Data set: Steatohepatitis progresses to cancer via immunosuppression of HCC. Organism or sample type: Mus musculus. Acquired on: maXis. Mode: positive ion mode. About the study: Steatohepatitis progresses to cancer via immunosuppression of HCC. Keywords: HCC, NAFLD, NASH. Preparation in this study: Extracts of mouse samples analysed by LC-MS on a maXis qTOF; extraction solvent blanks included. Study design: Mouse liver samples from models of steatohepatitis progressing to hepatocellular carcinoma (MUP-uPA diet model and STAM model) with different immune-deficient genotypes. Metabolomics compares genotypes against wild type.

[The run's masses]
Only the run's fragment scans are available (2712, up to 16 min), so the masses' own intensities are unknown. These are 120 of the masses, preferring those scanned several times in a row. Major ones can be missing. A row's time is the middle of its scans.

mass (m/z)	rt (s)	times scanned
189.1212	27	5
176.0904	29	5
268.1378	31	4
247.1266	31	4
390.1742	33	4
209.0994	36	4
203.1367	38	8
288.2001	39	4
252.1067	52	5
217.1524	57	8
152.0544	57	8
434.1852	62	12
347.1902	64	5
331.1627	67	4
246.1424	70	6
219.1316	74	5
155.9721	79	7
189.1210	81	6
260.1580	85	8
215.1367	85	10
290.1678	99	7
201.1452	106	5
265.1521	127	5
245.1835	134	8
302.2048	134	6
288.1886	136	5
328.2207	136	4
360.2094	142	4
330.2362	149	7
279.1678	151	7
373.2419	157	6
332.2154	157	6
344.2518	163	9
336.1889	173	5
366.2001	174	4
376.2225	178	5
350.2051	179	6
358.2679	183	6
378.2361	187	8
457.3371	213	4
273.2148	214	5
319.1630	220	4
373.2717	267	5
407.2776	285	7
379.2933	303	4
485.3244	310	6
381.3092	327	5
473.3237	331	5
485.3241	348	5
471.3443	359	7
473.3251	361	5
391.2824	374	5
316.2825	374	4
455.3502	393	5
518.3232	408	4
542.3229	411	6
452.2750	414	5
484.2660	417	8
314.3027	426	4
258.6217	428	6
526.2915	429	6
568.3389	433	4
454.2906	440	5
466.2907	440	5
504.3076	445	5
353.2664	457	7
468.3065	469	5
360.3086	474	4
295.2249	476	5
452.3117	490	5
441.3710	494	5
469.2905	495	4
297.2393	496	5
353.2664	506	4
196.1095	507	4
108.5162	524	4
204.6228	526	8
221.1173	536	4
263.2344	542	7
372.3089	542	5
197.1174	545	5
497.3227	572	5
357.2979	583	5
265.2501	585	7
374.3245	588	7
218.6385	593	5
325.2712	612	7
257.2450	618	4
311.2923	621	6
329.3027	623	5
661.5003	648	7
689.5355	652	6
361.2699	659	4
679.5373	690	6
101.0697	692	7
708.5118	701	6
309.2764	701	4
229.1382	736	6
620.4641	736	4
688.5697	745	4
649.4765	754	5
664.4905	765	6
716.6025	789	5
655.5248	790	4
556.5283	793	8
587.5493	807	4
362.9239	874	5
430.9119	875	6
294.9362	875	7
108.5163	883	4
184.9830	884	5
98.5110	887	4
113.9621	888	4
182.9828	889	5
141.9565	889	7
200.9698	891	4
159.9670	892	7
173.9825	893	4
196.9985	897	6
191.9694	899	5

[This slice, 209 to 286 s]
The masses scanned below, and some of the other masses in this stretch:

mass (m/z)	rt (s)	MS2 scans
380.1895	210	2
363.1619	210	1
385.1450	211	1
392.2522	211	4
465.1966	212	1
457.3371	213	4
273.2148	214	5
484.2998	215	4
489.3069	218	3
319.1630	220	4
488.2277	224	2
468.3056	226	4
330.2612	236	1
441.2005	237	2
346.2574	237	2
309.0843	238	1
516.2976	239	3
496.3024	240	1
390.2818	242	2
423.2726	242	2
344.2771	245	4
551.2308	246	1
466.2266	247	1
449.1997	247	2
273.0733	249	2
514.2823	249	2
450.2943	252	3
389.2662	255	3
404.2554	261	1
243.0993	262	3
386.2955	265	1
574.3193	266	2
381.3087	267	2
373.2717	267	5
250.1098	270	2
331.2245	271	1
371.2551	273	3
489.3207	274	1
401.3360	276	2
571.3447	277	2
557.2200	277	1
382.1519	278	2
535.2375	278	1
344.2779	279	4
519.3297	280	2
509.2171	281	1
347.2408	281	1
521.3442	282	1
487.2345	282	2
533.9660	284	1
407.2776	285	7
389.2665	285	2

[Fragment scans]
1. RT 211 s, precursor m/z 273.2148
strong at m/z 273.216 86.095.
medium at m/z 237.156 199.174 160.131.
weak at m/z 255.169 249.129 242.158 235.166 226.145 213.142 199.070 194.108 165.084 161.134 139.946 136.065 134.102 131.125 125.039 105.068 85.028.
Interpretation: Likely formula C14H28N2O3 ([M+H]+, ion C14H29N2O3+). Likely class: Carboxylic acids and derivatives. A better scan would help confirm this.
Peak assignments:
85.028 C4H5O2+ (C10H24N2O lost)
86.095 C5H12N+ (C9H17NO3 lost)
105.068 C8H9+
160.131 C8H18NO2+ (C6H11NO lost)
273.216 C14H29N2O3+ precursor

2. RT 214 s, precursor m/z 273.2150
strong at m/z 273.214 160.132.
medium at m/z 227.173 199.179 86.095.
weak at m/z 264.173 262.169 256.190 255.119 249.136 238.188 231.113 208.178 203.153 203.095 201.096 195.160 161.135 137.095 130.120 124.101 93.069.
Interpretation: Likely formula C14H28N2O3 ([M+H]+, ion C14H29N2O3+). A better scan would help confirm this.
Peak assignments:
86.095 C5H12N+ (C9H17NO3 lost)
93.069 C7H9+
137.095 C9H13O+
160.132 C8H18NO2+ (C6H11NO lost)
199.179 C11H23N2O+ (C3H6O2 lost)
203.153 C13H19N2+
227.173 C12H23N2O2+ (C2H6O lost)
256.190 C14H26NO3+ (NH3 lost)
273.214 C14H29N2O3+ precursor

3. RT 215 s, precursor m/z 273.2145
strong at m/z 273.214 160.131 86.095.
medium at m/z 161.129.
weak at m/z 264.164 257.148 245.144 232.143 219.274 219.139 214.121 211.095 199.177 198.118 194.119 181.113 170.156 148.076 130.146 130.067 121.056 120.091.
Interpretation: Likely formula C14H28N2O3 ([M+H]+, ion C14H29N2O3+). A better scan would help confirm this.
Peak assignments:
86.095 C5H12N+ (C9H17NO3 lost)
148.076 C9H10NO+
160.131 C8H18NO2+ (C6H11NO lost)
199.177 C11H23N2O+ (C3H6O2 lost)
273.214 C14H29N2O3+ precursor

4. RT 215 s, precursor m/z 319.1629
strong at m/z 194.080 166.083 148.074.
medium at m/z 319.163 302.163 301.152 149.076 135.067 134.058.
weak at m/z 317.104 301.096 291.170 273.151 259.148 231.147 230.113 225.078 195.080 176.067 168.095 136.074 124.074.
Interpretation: Likely formula C17H22N2O4 ([M+H]+, ion C17H23N2O4+).
Peak assignments:
124.074 C7H10NO+ (C10H13NO3 lost)
134.058 C8H8NO+ (C9H15NO3 lost)
136.074 C8H10NO+ (C9H13NO3 lost)
148.074 C9H10NO+ (C8H13NO3 lost)
194.080 C10H12NO3+ (C7H11NO lost)
231.147 C14H19N2O+ (C3H4O3 lost)
291.170 C16H23N2O3+ (CO lost)
301.152 C17H21N2O3+ (H2O lost)
319.163 C17H23N2O4+ precursor

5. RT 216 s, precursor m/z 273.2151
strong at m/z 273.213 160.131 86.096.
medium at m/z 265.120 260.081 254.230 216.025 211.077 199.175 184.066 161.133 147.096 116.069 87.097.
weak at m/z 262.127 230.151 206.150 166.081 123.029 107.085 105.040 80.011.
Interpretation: Likely formula C14H28N2O3 ([M+H]+, ion C14H29N2O3+). A better scan would help confirm this.
Peak assignments:
86.096 C5H12N+ (C9H17NO3 lost)
107.085 C8H11+
116.069 C5H10NO2+ (C9H19NO lost)
160.131 C8H18NO2+ (C6H11NO lost)
206.150 C13H20NO+
273.213 C14H29N2O3+ precursor

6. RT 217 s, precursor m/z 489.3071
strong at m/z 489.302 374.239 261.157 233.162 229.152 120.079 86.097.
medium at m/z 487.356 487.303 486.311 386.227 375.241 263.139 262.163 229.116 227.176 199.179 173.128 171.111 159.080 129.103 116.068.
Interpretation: Best ion formula, uncertain: C26H41N4O5+. A better scan would help confirm this.
Peak assignments:
86.097 C5H12N+
120.079 C8H10N+
159.080 C11H11O+
171.111 C8H15N2O2+
173.128 C8H17N2O2+
199.179 C11H23N2O+
227.176 C17H23+
229.116 C10H17N2O4+
229.152 C11H21N2O3+
233.162 C14H21N2O+
261.157 C15H21N2O2+
263.139 C19H19O+
374.239 C21H32N3O3+ (C5H9NO2 lost)
386.227 C23H32NO4+ (C3H9N3O lost)
489.302 C26H41N4O5+ precursor

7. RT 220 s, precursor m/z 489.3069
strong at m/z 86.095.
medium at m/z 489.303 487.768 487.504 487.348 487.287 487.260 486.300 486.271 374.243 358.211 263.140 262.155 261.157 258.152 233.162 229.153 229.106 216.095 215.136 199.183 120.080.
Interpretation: Best ion formula, uncertain: C26H41N4O5+. A better scan would help confirm this.
Peak assignments:
86.095 C5H12N+
120.080 C8H10N+
215.136 C10H19N2O3+
216.095 C8H14N3O4+
229.153 C11H21N2O3+
233.162 C14H21N2O+
261.157 C15H21N2O2+
262.155 C19H20N+
263.140 C19H19O+
374.243 C21H32N3O3+ (C5H9NO2 lost)
489.303 C26H41N4O5+ precursor

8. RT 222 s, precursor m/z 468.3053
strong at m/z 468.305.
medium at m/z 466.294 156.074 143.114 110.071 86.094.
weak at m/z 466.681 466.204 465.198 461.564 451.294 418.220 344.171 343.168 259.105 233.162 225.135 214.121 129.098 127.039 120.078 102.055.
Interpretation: Best ion formula, uncertain: C24H42N3O6+. A better scan would help confirm this.
Peak assignments:
86.094 C5H12N+
102.055 C4H8NO2+
110.071 C5H8N3+
120.078 C8H10N+
127.039 C6H7O3+
156.074 C6H10N3O2+
214.121 C14H16NO+
225.135 C15H17N2+
233.162 C14H21N2O+
468.305 C24H42N3O6+ precursor

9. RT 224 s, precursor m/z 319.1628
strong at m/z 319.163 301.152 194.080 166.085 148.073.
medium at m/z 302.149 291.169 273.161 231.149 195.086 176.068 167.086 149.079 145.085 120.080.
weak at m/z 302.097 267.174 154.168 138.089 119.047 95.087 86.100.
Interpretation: Likely formula C17H22N2O4 ([M+H]+, ion C17H23N2O4+).
Peak assignments:
119.047 C8H7O+
120.080 C8H10N+ (C9H13NO4 lost)
138.089 C8H12NO+ (C9H11NO3 lost)
145.085 C7H13O3+ (C10H10N2O lost)
148.073 C9H10NO+ (C8H13NO3 lost)
166.085 C9H12NO2+ (C8H11NO2 lost)
176.068 C10H10NO2+ (C7H13NO2 lost)
194.080 C10H12NO3+ (C7H11NO lost)
231.149 C14H19N2O+ (C3H4O3 lost)
291.169 C16H23N2O3+ (CO lost)
301.152 C17H21N2O3+ (H2O lost)
319.163 C17H23N2O4+ precursor

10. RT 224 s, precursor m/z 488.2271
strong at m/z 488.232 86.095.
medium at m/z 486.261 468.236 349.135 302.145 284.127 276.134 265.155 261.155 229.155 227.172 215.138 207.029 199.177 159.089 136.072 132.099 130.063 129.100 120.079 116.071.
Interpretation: Small ions: 116.071 C5H10NO2+, 86.095 C5H12N+. Commonly read as 86.095 (leucine or isoleucine immonium), though other structures fit.

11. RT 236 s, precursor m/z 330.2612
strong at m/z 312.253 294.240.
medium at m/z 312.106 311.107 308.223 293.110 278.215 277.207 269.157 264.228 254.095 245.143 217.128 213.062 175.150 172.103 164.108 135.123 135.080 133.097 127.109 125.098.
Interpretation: Best ion formula, uncertain: C18H36NO4+. Much of the strong signal is not assigned to this ion.

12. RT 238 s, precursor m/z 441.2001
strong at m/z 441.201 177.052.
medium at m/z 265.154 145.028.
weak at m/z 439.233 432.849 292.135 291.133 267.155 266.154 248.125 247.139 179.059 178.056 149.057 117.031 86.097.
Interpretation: [M+H]+ of Diferuloyl putrescine (C24H28N2O6); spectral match. COc1cc(C=CC(=O)NCCCCNC(=O)C=Cc2ccc(O)c(OC)c2)ccc1O. Compound class: Phenols.
Peak assignments:
117.031 C8H5O+
145.028 C9H5O2+
149.057 C9H9O2+ (piece *C=Cc1ccc(O)c(OC)c1)
177.052 C10H9O3+ feruloyl acylium
248.125 C14H18NO3+ (piece *CCCCNC(=O)C=Cc1ccc(O)c(OC)c1)
441.201 C24H29N2O6+ precursor

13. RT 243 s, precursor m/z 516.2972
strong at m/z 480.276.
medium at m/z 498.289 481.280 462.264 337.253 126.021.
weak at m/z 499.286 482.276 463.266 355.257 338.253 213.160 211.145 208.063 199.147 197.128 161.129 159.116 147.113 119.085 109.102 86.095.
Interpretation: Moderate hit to taurohyocholic acid, C1CC2C(C(O)C(O)C3CC(O)CCC32C)C2CCC(C(C)CCC(=O)NCCS(=O)(=O)O)C12C; C26H45NO7S as [M+H]+. The formula is firmer than the structure. Could also be Taurocholic acid (CC(CCC(=O)NCCS(=O)(=O)O)C1CCC2C3C(O)CC4CC(O)CCC4(C)C3CC(O)C12C). Compound class: Lipids and lipid-like molecules > Steroids and steroid derivatives.
Peak assignments:
126.021 C2H8NO3S+
338.253 C16H36NO6+ (C10H10OS lost)
355.257 C24H35O2+
462.264 C26H40NO4S+ (3 H2O lost)
480.276 C26H42NO5S+ (2 H2O lost)
498.289 C26H44NO6S+ (H2O lost)

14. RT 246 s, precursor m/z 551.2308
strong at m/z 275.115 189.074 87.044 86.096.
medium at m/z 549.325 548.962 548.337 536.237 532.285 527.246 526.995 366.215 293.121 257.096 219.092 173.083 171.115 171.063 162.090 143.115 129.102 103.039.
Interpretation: Small ions: 87.044 C4H7O2+, 86.096 C5H12N+. Commonly read as 86.096 (leucine or isoleucine immonium), though other structures fit.

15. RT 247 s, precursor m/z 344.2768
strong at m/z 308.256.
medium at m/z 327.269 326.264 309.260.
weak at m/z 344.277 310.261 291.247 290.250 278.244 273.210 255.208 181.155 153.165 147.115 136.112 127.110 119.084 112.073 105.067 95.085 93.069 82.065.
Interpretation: Composition C19H38NO4+; not identified further.
Peak assignments:
82.065 C5H8N+
93.069 C7H9+
95.085 C7H11+
119.084 C9H11+
127.110 C8H15O+
136.112 C9H14N+
181.155 C12H21O+ (C7H17NO3 lost)
278.244 C18H32NO+
291.247 C16H35O4+ (C3H3N lost)
308.256 C19H34NO2+ (2 H2O lost)
326.264 C19H36NO3+ (H2O lost)
344.277 C19H38NO4+ precursor

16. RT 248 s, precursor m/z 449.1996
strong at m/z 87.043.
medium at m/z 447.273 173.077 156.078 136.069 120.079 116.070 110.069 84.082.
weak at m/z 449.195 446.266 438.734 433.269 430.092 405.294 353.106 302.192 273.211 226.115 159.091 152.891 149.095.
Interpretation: Small ions: 116.070 C5H10NO2+, 87.043 C4H7O2+, 84.082 C5H10N+.

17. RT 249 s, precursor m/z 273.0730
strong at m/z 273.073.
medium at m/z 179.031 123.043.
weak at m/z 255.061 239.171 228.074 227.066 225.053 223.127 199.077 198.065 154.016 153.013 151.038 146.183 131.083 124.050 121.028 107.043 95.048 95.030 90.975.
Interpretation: Likely formula C15H12O5 ([M+H]+, ion C15H13O5+). Likely class: Isoflavonoids.
Peak assignments:
95.048 C6H7O+ (C9H6O4 lost)
121.028 C7H5O2+ (C8H8O3 lost)
123.043 C7H7O2+ (C8H6O3 lost)
151.038 C8H7O3+ (C7H6O2 lost)
179.031 C9H7O4+ (C6H6O lost)
225.053 C14H9O3+ (CH4O2 lost)
227.066 C14H11O3+ (CH2O2 lost)
255.061 C15H11O4+ (H2O lost)
273.073 C15H13O5+ precursor
Possible structures for C15H12O5 [M+H]+ (probability):
0.52 BIDD:ER0071, O=C1c2c(O)cc(O)cc2OCC1c1ccc(O)cc1
0.18 6-Hydroxydihydrodaidzein, O=C1c2cc(O)c(O)cc2OCC1c1ccc(O)cc1
0.05 8-Hydroxydihydrodaidzein, O=C1c2ccc(O)c(O)c2OCC1c1ccc(O)cc1
0.04 7,8-dihydroxy-3-(4-hydroxyphenyl)-3,4-dihydrochromen-2-one, O=C1Oc2c(ccc(O)c2O)CC1c1ccc(O)cc1
0.21 none of these

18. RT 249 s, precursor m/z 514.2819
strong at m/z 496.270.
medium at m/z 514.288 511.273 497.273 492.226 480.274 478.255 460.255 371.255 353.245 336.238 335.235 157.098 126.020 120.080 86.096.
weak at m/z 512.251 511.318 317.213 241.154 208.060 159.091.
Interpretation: Composition C26H44NO7S+; not identified further. Likely class: Steroids and steroid derivatives.
Peak assignments:
86.096 C5H12N+
120.080 C8H10N+
126.020 C2H8NO3S+
241.154 C17H21O+
317.213 C17H33O3S+ (C9H11NO4 lost)
478.255 C26H40NO5S+ (2 H2O lost)
496.270 C26H42NO6S+ (H2O lost)
Possible structures for C26H43NO7S [M+H]+ (probability):
0.33 7-oxo-taurodeoxycholate, CC(CCC(=O)NCCS(=O)(=O)O)C1CCC2C3C(=O)CC4CC(O)CCC4(C)C3CC(O)C12C
0.04 CC(CCC(=O)NCCS(=O)(=O)O)C1CCC2C3C(O)CC4CC(O)CCC4(C)C3CC(=O)C12C
0.63 none of these

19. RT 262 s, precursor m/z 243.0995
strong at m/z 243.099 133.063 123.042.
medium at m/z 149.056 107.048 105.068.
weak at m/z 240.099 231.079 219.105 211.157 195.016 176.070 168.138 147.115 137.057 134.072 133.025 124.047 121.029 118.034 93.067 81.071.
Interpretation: [M+H]+, C15H14O3, Oc1ccc(C2COc3cc(O)ccc3C2)cc1, Equol [level 2]. Class: Isoflavonoids.
Peak assignments:
105.068 C8H9+ (C7H6O3 lost)
107.048 C7H7O+ hydroxybenzyl
123.042 C7H7O2+ (C8H8O lost)
133.063 C9H9O+ (C6H6O2 lost)
243.099 C15H15O3+ precursor

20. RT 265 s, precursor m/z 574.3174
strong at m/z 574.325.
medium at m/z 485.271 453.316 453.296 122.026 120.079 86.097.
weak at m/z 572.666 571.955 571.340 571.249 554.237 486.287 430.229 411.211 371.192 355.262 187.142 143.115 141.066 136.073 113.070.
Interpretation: Small ions: 113.070 C5H9N2O+, 86.097 C5H12N+. Commonly read as 86.097 (leucine or isoleucine immonium), though other structures fit.

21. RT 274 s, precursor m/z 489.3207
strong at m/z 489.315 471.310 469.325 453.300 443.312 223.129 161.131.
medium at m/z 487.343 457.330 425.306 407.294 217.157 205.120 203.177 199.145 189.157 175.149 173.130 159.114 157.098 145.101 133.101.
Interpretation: Composition C29H45O6+; not identified further.
Peak assignments:
133.101 C10H13+
145.101 C11H13+
157.098 C12H13+
159.114 C12H15+
161.131 C12H17+
173.130 C13H17+
199.145 C15H19+
203.177 C15H23+
205.120 C13H17O2+
217.157 C15H21O+
223.129 C13H19O3+
407.294 C28H39O2+
443.312 C28H43O4+ (CH2O2 lost)
453.300 C29H41O4+ (2 H2O lost)
471.310 C29H43O5+ (H2O lost)
489.315 C29H45O6+ precursor
Possible structures for C29H44O6 [M+H]+ (probability):
0.12 CC1(C)CCC2(C(=O)O)CCC3=C(CCC4C3(C)CCC3C4(C)CC(O)C(O)C3(C)C(=O)O)C2C1
0.88 none of these

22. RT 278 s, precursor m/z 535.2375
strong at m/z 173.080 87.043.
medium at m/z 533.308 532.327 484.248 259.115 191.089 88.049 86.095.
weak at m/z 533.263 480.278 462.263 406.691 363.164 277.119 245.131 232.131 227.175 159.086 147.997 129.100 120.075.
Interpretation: Small ions: 87.043 C4H7O2+, 86.095 C5H12N+. Commonly read as 86.095 (leucine or isoleucine immonium), though other structures fit.

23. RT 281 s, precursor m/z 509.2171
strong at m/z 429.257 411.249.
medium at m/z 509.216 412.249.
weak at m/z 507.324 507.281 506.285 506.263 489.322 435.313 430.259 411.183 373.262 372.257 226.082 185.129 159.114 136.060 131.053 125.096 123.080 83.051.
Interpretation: Likely formula C24H38O8S ([M+Na]+, ion C24H38NaO8S+). Likely class: Steroids and steroid derivatives.
Peak assignments:
123.080 C8H11O+
411.249 C24H36NaO4+ (H2O4S lost)
429.257 C24H38NaO5+ (SO3 lost)
509.216 C24H38NaO8S+ precursor
Possible structures for C24H38O8S [M+Na]+ (probability):
0.13 CC(CCC(=O)O)C1CCC2C3C(O)CC4CC(OS(=O)(=O)O)CCC4(C)C3CC(=O)C12C (in silico)
0.13 CC(CCC(=O)O)C1CCC2C3C(OS(=O)(=O)O)CC4CC(=O)CCC4(C)C3CC(O)C12C
0.03 CC(CCC(=O)O)C1CCC2C3C(=O)CC4CC(O)CCC4(C)C3CC(OS(=O)(=O)O)C12C (in silico)
0.71 none of these

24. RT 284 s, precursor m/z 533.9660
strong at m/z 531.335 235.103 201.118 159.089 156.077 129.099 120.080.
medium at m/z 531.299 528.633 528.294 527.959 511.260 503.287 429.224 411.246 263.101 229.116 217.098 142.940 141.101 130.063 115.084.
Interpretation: Small ions: 120.080 C8H10N+, 115.084 C5H11N2O+. Commonly read as 120.080 (phenylalanine immonium), though other structures fit.

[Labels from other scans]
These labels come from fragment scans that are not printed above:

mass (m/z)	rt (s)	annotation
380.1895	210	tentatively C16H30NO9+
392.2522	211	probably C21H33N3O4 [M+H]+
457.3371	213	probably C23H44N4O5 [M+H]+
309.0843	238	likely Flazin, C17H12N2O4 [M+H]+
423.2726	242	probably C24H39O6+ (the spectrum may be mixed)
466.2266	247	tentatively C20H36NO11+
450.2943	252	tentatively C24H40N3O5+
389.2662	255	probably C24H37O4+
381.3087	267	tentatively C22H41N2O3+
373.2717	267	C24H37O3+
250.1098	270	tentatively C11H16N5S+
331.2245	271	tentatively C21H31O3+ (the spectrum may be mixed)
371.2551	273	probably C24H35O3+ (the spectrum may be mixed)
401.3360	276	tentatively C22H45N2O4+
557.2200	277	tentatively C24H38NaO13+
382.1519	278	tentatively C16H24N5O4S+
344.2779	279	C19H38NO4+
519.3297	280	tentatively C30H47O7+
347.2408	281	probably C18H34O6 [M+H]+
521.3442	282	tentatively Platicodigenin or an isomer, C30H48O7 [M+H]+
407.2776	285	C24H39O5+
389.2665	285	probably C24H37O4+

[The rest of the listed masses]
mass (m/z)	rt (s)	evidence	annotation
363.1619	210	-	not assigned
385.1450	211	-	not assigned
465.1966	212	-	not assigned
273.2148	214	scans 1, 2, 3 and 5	probably C14H28N2O3 [M+H]+
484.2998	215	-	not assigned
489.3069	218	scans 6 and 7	tentatively C26H41N4O5+
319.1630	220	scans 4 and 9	probably C17H22N2O4 [M+H]+
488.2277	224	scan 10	not assigned
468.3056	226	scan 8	tentatively C24H42N3O6+
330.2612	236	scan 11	tentatively C18H36NO4+ (the spectrum may be mixed)
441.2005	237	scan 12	putatively Diferuloyl putrescine, C24H28N2O6 [M+H]+
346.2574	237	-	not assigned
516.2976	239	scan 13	tentatively taurohyocholic acid or an isomer, C26H45NO7S [M+H]+
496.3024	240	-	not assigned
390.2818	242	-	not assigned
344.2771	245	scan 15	C19H38NO4+
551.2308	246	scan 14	not assigned
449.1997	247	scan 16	not assigned
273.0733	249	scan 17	probably C15H12O5 [M+H]+
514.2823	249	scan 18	C26H44NO7S+
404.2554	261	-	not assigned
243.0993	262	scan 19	putatively Equol, C15H14O3 [M+H]+
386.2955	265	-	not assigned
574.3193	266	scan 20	not assigned
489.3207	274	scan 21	C29H45O6+
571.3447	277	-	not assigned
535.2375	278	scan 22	not assigned
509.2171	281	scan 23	probably C24H38O8S [M+Na]+
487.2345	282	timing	probably [M+H]+ of the molecule that gives 509.2171 (C24H38O8S)
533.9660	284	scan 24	not assigned

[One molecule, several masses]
- At 281 s, 2 masses probably come from one molecule, C24H38O8S: 509.2171 [M+Na]+ and 487.2345 [M+H]+.